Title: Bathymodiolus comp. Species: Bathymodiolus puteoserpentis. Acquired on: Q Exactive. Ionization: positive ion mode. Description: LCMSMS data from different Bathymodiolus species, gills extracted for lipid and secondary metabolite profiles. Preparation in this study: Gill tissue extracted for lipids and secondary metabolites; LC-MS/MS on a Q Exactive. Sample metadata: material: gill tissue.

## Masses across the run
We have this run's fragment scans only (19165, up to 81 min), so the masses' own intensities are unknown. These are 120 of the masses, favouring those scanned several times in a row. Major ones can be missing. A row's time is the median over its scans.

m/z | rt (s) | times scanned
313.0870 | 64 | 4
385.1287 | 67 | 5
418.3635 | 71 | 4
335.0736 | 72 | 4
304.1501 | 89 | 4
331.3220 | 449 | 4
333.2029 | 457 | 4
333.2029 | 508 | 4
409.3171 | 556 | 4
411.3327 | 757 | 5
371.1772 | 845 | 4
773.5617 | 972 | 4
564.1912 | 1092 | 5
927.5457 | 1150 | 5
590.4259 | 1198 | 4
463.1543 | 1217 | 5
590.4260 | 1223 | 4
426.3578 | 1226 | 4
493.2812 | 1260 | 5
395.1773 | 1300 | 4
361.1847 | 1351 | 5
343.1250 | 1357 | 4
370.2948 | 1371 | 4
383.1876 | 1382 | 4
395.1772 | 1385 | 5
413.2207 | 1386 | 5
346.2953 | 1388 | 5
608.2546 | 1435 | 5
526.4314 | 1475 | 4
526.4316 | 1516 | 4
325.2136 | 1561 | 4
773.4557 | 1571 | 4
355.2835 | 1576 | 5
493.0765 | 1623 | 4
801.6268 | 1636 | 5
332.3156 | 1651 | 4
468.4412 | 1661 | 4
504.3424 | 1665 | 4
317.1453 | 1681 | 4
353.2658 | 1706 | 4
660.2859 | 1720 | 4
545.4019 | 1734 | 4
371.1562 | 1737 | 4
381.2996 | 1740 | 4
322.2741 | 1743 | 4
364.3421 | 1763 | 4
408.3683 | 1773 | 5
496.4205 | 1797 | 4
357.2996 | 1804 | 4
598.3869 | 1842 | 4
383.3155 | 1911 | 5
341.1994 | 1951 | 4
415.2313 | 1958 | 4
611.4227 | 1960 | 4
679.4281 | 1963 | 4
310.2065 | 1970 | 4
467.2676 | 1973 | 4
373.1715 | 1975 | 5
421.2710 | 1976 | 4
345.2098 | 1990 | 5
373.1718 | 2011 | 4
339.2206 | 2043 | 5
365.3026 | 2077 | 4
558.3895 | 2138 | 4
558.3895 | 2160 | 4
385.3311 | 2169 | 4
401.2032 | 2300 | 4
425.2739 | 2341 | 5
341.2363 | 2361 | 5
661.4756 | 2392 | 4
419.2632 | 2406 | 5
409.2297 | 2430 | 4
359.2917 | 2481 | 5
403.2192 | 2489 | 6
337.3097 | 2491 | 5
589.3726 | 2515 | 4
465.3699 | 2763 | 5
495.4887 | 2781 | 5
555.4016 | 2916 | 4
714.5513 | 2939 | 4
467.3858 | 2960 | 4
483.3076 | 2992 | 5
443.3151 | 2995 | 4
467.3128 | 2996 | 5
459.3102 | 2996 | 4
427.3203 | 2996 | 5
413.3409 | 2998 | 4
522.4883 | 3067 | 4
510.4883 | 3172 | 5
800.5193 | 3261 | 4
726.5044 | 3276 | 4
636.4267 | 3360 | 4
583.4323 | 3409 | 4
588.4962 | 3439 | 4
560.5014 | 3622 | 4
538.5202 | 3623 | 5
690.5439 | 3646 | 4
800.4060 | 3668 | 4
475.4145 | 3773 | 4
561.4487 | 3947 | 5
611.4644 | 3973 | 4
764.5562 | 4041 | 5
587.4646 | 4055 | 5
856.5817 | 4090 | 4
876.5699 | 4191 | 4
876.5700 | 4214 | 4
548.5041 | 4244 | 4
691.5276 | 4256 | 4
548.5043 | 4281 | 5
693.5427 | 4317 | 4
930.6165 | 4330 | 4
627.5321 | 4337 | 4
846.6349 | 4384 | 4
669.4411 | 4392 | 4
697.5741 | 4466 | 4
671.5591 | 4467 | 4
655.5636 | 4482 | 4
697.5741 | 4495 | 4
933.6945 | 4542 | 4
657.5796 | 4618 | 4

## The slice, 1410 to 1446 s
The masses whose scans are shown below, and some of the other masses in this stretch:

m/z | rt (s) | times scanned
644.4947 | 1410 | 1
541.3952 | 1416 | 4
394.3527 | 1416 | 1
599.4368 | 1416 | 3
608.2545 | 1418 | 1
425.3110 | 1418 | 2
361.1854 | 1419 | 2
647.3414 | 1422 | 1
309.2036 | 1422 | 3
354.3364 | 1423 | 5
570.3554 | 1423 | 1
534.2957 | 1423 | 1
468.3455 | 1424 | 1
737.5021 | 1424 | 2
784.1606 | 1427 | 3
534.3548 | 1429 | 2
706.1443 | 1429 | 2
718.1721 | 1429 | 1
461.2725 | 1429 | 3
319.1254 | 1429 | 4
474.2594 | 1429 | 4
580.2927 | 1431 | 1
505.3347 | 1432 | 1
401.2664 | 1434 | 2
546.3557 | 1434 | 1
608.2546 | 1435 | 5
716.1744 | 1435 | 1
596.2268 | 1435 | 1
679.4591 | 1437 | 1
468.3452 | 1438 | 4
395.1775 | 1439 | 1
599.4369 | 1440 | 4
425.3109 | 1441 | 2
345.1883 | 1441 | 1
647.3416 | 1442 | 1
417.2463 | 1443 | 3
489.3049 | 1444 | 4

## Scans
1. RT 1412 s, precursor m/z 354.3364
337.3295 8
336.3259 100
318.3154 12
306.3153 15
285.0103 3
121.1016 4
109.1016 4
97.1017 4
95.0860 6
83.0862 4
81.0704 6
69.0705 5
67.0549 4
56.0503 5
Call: Ion C22H44NO2+, likely [M+H]+ of C22H43NO2; structure open.

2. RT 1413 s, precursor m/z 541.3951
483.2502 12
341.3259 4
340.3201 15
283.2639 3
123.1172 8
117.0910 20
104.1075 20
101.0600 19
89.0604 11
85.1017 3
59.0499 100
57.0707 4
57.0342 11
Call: Tentatively PPG (9), CC(O)COC(C)COC(C)COC(C)COC(C)COC(C)COC(C)COC(C)COC(C)CO (C27H56O10, [M+H]+). Class: Organooxygen compounds.
Peak assignments:
  57.0342 C3H5O+
  59.0499 C3H7O+
  89.0604 C4H9O2+
  101.0600 C5H9O2+
  117.0910 C6H13O2+
  123.1172 C9H15+
Structure candidates for C27H56O10 [M+H]+, most likely first:
  0.64 PPG (9), CC(O)COC(C)COC(C)COC(C)COC(C)COC(C)COC(C)COC(C)COC(C)CO
  0.36 something else

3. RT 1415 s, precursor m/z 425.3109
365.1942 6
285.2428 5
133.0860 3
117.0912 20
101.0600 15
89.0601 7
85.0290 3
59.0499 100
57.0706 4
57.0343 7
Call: [M+H]+ of C21H44O8, probably PPG (7), CC(O)COC(C)COC(C)COC(C)COC(C)COC(C)COC(C)CO.
Peak assignments:
  57.0343 C3H5O+
  59.0499 C3H7O+
  89.0601 C4H9O2+ (*COC(C)CO)
  101.0600 C5H9O2+
  117.0912 C6H13O2+
Structure candidates for C21H44O8 [M+H]+, most likely first:
  0.71 PPG (7), CC(O)COC(C)COC(C)COC(C)COC(C)COC(C)COC(C)CO
  0.29 something else

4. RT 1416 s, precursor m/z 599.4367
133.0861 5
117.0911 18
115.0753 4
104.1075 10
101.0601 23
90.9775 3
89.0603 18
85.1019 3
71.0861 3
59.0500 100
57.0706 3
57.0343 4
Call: Tentatively CC(O)COC(C)COC(C)COC(C)COC(C)COCC(C)OCC(C)OCC(C)OCC(C)OCC(C)O or a related isomer (C30H62O11, [M+H]+).
Peak assignments:
  57.0343 C3H5O+
  59.0500 C3H7O+
  89.0603 C4H9O2+
  101.0601 C5H9O2+
  117.0911 C6H13O2+
  133.0861 C6H13O3+

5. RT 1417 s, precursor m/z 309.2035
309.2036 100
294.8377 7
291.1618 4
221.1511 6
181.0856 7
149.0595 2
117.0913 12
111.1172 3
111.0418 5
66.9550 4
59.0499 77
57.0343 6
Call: Tentatively 2,2,4-Trimethyl-1,3-pentadienol diisobutyrate, CC(C)C(=O)OCC(C)(C)C(OC(=O)C(C)C)C(C)C (C16H30O4, [M+Na]+).
Peak assignments:
  57.0343 C3H5O+
  59.0499 C3H7O+
  111.0418 C4H8NaO2+
  111.1172 C8H15+
  117.0913 C6H13O2+
  221.1511 C12H22NaO2+ (loss of C4H8O2)
  309.2036 C16H30NaO4+ (precursor)
Structure candidates for C16H30O4 [M+Na]+, most likely first:
  0.52 2,2,4-Trimethyl-1,3-pentadienol diisobutyrate, CC(C)C(=O)OCC(C)(C)C(OC(=O)C(C)C)C(C)C
  0.48 something else

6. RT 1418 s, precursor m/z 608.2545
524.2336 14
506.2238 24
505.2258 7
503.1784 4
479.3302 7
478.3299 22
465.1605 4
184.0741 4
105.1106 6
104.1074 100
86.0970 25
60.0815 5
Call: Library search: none. No confident formula. Low-mass fragments fit 104.1074 C5H14NO+, 86.0970 C5H12N+. Often a marker: 104.1074 (choline); isomers are possible.

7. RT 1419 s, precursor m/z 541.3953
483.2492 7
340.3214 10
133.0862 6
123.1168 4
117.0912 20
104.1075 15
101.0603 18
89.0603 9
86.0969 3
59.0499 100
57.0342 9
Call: Tentatively PPG (9), CC(O)COC(C)COC(C)COC(C)COC(C)COC(C)COC(C)COC(C)COC(C)CO (C27H56O10, [M+H]+).
Peak assignments:
  57.0342 C3H5O+
  59.0499 C3H7O+
  89.0603 C4H9O2+
  101.0603 C5H9O2+
  117.0912 C6H13O2+
  133.0862 C6H13O3+
Structure candidates for C27H56O10 [M+H]+, most likely first:
  0.63 PPG (9), CC(O)COC(C)COC(C)COC(C)COC(C)COC(C)COC(C)COC(C)COC(C)CO
  0.37 something else

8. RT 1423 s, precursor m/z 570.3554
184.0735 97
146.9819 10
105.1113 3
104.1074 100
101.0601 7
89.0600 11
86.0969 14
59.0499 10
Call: Ion C30H53NO7P+, likely [M+H]+ of C30H52NO7P; structure open.
Peak assignments:
  59.0499 C3H7O+
  86.0969 C5H12N+
  101.0601 C5H9O2+
  104.1074 C5H14NO+
  184.0735 C5H15NO4P+

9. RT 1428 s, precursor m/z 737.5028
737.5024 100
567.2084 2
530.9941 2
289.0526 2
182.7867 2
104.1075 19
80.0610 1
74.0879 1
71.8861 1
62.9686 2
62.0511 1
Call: Tentative composition C36H74NaO13+. This ion alone may not settle the call.

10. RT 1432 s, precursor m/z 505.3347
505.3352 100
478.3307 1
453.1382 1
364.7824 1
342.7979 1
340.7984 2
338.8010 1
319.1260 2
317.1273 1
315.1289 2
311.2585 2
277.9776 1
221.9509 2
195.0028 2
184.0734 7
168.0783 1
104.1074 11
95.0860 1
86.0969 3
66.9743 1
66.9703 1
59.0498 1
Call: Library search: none. No confident formula. Low-mass fragments fit 104.1074 C5H14NO+, 95.0860 C7H11+, 86.0969 C5H12N+, 59.0498 C3H7O+. Often a marker: 104.1074 (choline); isomers are possible.

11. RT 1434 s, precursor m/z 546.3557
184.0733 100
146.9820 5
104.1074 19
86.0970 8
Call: Likely the lipid LPC 20:3 (C28H52NO7P, [M+H]+).
Peak assignments:
  86.0970 C5H12N+
  104.1074 C5H14NO+
  184.0733 C5H15NO4P+

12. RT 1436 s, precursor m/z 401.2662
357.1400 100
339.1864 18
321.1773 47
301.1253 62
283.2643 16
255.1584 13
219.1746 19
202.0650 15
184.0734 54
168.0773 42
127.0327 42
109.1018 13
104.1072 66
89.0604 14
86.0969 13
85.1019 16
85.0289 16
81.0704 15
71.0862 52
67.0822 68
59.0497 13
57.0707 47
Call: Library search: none. No confident formula. Low-mass fragments fit 168.0773 C7H10N3O2+, 109.1018 C8H13+, 104.1072 C5H14NO+, 89.0604 C4H9O2+, 86.0969 C5H12N+, 85.1019 C6H13+, 85.0289 C4H5O2+, 81.0704 C6H9+, 71.0862 C5H11+, 59.0497 C3H7O+. Often a marker: 104.1072 (choline); isomers are possible.

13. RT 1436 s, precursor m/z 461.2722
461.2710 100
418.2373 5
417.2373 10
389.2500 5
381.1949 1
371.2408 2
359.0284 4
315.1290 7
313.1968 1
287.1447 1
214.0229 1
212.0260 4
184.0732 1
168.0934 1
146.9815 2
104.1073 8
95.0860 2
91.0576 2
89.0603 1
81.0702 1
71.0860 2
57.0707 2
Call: Tentative composition C21H42NaO9+. This scan alone may not settle the call.

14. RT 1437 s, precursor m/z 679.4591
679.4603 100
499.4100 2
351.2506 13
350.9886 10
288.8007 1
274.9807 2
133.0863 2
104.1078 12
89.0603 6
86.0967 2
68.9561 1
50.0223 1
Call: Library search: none. No confident formula. Low-mass fragments fit 133.0863 C6H13O3+, 104.1078 C5H14NO+, 89.0603 C4H9O2+, 86.0967 C5H12N+. Often a marker: 133.0863 (polyethylene glycol unit), 104.1078 (choline), 89.0603 (polyethylene glycol unit); isomers are possible.

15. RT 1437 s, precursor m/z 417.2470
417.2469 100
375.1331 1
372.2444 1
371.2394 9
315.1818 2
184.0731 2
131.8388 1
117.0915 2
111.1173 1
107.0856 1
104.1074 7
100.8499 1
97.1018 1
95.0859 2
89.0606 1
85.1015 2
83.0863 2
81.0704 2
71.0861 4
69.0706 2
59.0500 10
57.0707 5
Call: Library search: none. No confident formula. Low-mass fragments fit 117.0915 C6H13O2+, 111.1173 C8H15+, 107.0856 C8H11+, 104.1074 C5H14NO+, 97.1018 C7H13+, 95.0859 C7H11+, 85.1015 C6H13+, 83.0863 C6H11+, 81.0704 C6H9+, 71.0861 C5H11+, 69.0706 C5H9+. Often a marker: 104.1074 (choline); isomers are possible.

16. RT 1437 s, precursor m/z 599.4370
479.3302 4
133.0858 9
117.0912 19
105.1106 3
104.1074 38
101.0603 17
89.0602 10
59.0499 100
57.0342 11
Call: Tentatively CC(O)COC(C)COC(C)COC(C)COC(C)COCC(C)OCC(C)OCC(C)OCC(C)OCC(C)O or a related isomer (C30H62O11, [M+H]+).
Peak assignments:
  57.0342 C3H5O+
  59.0499 C3H7O+
  89.0602 C4H9O2+
  101.0603 C5H9O2+
  117.0912 C6H13O2+
  133.0858 C6H13O3+

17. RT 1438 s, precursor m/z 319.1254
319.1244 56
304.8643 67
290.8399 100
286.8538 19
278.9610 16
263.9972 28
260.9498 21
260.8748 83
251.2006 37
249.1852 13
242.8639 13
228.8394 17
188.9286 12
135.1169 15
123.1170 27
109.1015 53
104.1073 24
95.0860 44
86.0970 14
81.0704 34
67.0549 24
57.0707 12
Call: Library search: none. No confident formula. Low-mass fragments fit 135.1169 C10H15+, 123.1170 C9H15+, 109.1015 C8H13+, 104.1073 C5H14NO+, 95.0860 C7H11+, 86.0970 C5H12N+, 81.0704 C6H9+, 67.0549 C5H7+. Often a marker: 104.1073 (choline); isomers are possible.

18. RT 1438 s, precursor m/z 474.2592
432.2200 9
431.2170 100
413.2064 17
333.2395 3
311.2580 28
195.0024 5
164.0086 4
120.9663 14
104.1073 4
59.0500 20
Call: Tentatively the lipid LPE 16:1 (C21H42NO7P, [M+Na]+).
Peak assignments:
  59.0500 C3H7O+
  311.2580 C19H35O3+
  413.2064 C19H35NaO6P+ (loss of C2H7NO)
  431.2170 C19H37NaO7P+ (loss of C2H5N)

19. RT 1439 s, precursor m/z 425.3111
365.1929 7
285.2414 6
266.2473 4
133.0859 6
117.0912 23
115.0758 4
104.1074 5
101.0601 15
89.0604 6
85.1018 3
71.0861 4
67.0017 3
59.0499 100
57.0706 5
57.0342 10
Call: [M+H]+ of C21H44O8, probably PPG (7), CC(O)COC(C)COC(C)COC(C)COC(C)COC(C)COC(C)CO. Class: Organooxygen compounds.
Peak assignments:
  57.0342 C3H5O+
  57.0706 C4H9+
  59.0499 C3H7O+
  89.0604 C4H9O2+ (*COC(C)CO)
  101.0601 C5H9O2+
  117.0912 C6H13O2+
  133.0859 C6H13O3+
Structure candidates for C21H44O8 [M+H]+, most likely first:
  0.70 PPG (7), CC(O)COC(C)COC(C)COC(C)COC(C)COC(C)COC(C)CO
  0.30 something else

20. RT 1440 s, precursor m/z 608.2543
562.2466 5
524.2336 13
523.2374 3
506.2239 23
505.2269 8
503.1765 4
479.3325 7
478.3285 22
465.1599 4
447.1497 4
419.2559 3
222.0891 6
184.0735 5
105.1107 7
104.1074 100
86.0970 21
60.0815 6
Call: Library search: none. No confident formula. Low-mass fragments fit 104.1074 C5H14NO+, 86.0970 C5H12N+. Often a marker: 104.1074 (choline); isomers are possible.

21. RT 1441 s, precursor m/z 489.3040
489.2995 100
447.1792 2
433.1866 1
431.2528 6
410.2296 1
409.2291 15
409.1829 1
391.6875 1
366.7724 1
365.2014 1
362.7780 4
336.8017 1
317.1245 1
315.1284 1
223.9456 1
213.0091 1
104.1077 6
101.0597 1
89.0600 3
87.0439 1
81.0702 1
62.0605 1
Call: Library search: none. No confident formula. Low-mass fragments fit 104.1077 C5H14NO+, 101.0597 C5H9O2+, 89.0600 C4H9O2+, 87.0439 C4H7O2+, 81.0702 C6H9+. Often a marker: 104.1077 (choline), 89.0600 (polyethylene glycol unit); isomers are possible.

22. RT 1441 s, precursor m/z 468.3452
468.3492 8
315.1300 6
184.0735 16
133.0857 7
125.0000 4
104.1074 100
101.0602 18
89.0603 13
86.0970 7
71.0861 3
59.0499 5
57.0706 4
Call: Likely the lipid LPC O-15:0 (C23H50NO6P, [M+H]+).
Peak assignments:
  59.0499 C3H7O+
  86.0970 C5H12N+
  101.0602 C5H9O2+
  104.1074 C5H14NO+
  184.0735 C5H15NO4P+
  468.3492 C23H51NO6P+ (precursor)

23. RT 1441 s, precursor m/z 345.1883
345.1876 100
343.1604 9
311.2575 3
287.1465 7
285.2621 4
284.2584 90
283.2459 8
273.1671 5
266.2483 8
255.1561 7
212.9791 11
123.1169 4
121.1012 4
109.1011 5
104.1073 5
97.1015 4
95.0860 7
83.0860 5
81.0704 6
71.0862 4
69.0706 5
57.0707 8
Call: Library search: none. No confident formula. Low-mass fragments fit 109.1011 C8H13+, 104.1073 C5H14NO+, 95.0860 C7H11+, 83.0860 C6H11+, 81.0704 C6H9+, 69.0706 C5H9+.

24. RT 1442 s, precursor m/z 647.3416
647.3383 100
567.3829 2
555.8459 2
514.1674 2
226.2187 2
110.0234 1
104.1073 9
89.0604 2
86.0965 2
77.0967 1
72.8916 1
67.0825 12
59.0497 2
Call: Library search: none. No confident formula. Low-mass fragments fit 104.1073 C5H14NO+, 89.0604 C4H9O2+, 86.0965 C5H12N+, 59.0497 C3H7O+. Often a marker: 104.1073 (choline), 89.0604 (polyethylene glycol unit), 86.0965 (leucine or isoleucine immonium); isomers are possible.

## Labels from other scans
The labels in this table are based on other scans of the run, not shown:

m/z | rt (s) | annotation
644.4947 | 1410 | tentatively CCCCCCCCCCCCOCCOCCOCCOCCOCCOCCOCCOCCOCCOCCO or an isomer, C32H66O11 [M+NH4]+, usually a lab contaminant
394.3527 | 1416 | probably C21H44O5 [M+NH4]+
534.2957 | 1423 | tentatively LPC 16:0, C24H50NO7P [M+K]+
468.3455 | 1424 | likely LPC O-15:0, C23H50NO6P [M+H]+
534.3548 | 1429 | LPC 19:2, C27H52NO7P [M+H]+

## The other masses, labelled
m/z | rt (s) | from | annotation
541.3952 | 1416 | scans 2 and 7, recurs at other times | tentatively PPG (9), C27H56O10 [M+H]+, usually a lab contaminant (perhaps background, or a peak's tail)
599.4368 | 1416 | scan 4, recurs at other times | tentatively CC(O)COC(C)COC(C)COC(C)COC(C)COCC(C)OCC(C)OCC(C)OCC(C)OCC(C)O or an isomer, C30H62O11 [M+H]+, usually a lab contaminant (perhaps background, or a peak's tail)
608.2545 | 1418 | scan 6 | no label
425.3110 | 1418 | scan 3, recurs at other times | likely PPG (7), C21H44O8 [M+H]+, usually a lab contaminant (perhaps background, or a peak's tail)
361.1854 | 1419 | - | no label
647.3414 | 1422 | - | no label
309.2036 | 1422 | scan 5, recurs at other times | tentatively 2,2,4-Trimethyl-1,3-pentadienol diisobutyrate, C16H30O4 [M+Na]+, usually a lab contaminant (perhaps background, or a peak's tail)
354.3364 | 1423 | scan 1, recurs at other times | probably C22H43NO2 [M+H]+ (perhaps background, or a peak's tail)
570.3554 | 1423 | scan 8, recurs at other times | probably C30H52NO7P [M+H]+ (perhaps background, or a peak's tail)
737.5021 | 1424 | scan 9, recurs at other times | tentatively C36H74NaO13+ (perhaps background, or a peak's tail)
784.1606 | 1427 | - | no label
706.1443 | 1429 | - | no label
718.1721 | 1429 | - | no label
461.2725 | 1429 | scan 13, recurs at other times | tentatively C21H42NaO9+ (perhaps background, or a peak's tail)
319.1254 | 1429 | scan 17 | no label
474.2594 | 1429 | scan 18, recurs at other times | tentatively LPE 16:1, C21H42NO7P [M+Na]+ (perhaps background, or a peak's tail)
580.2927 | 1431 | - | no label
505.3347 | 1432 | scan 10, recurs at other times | no label (perhaps background, or a peak's tail)
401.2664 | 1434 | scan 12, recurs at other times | no label (perhaps background, or a peak's tail)
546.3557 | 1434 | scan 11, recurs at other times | likely LPC 20:3, C28H52NO7P [M+H]+ (perhaps background, or a peak's tail)
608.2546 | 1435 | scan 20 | no label
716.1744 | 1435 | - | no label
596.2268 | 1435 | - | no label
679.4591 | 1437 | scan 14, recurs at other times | no label (perhaps background, or a peak's tail)
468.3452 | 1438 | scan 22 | likely LPC O-15:0, C23H50NO6P [M+H]+
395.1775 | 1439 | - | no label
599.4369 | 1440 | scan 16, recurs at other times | tentatively CC(O)COC(C)COC(C)COC(C)COC(C)COCC(C)OCC(C)OCC(C)OCC(C)OCC(C)O or an isomer, C30H62O11 [M+H]+, usually a lab contaminant (perhaps background, or a peak's tail)
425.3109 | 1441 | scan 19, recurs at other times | likely PPG (7), C21H44O8 [M+H]+, usually a lab contaminant (perhaps background, or a peak's tail)
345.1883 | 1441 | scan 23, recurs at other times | no label (perhaps background, or a peak's tail)
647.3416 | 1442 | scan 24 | no label
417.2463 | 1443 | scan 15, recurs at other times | no label (perhaps background, or a peak's tail)
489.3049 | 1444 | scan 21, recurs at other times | no label (perhaps background, or a peak's tail)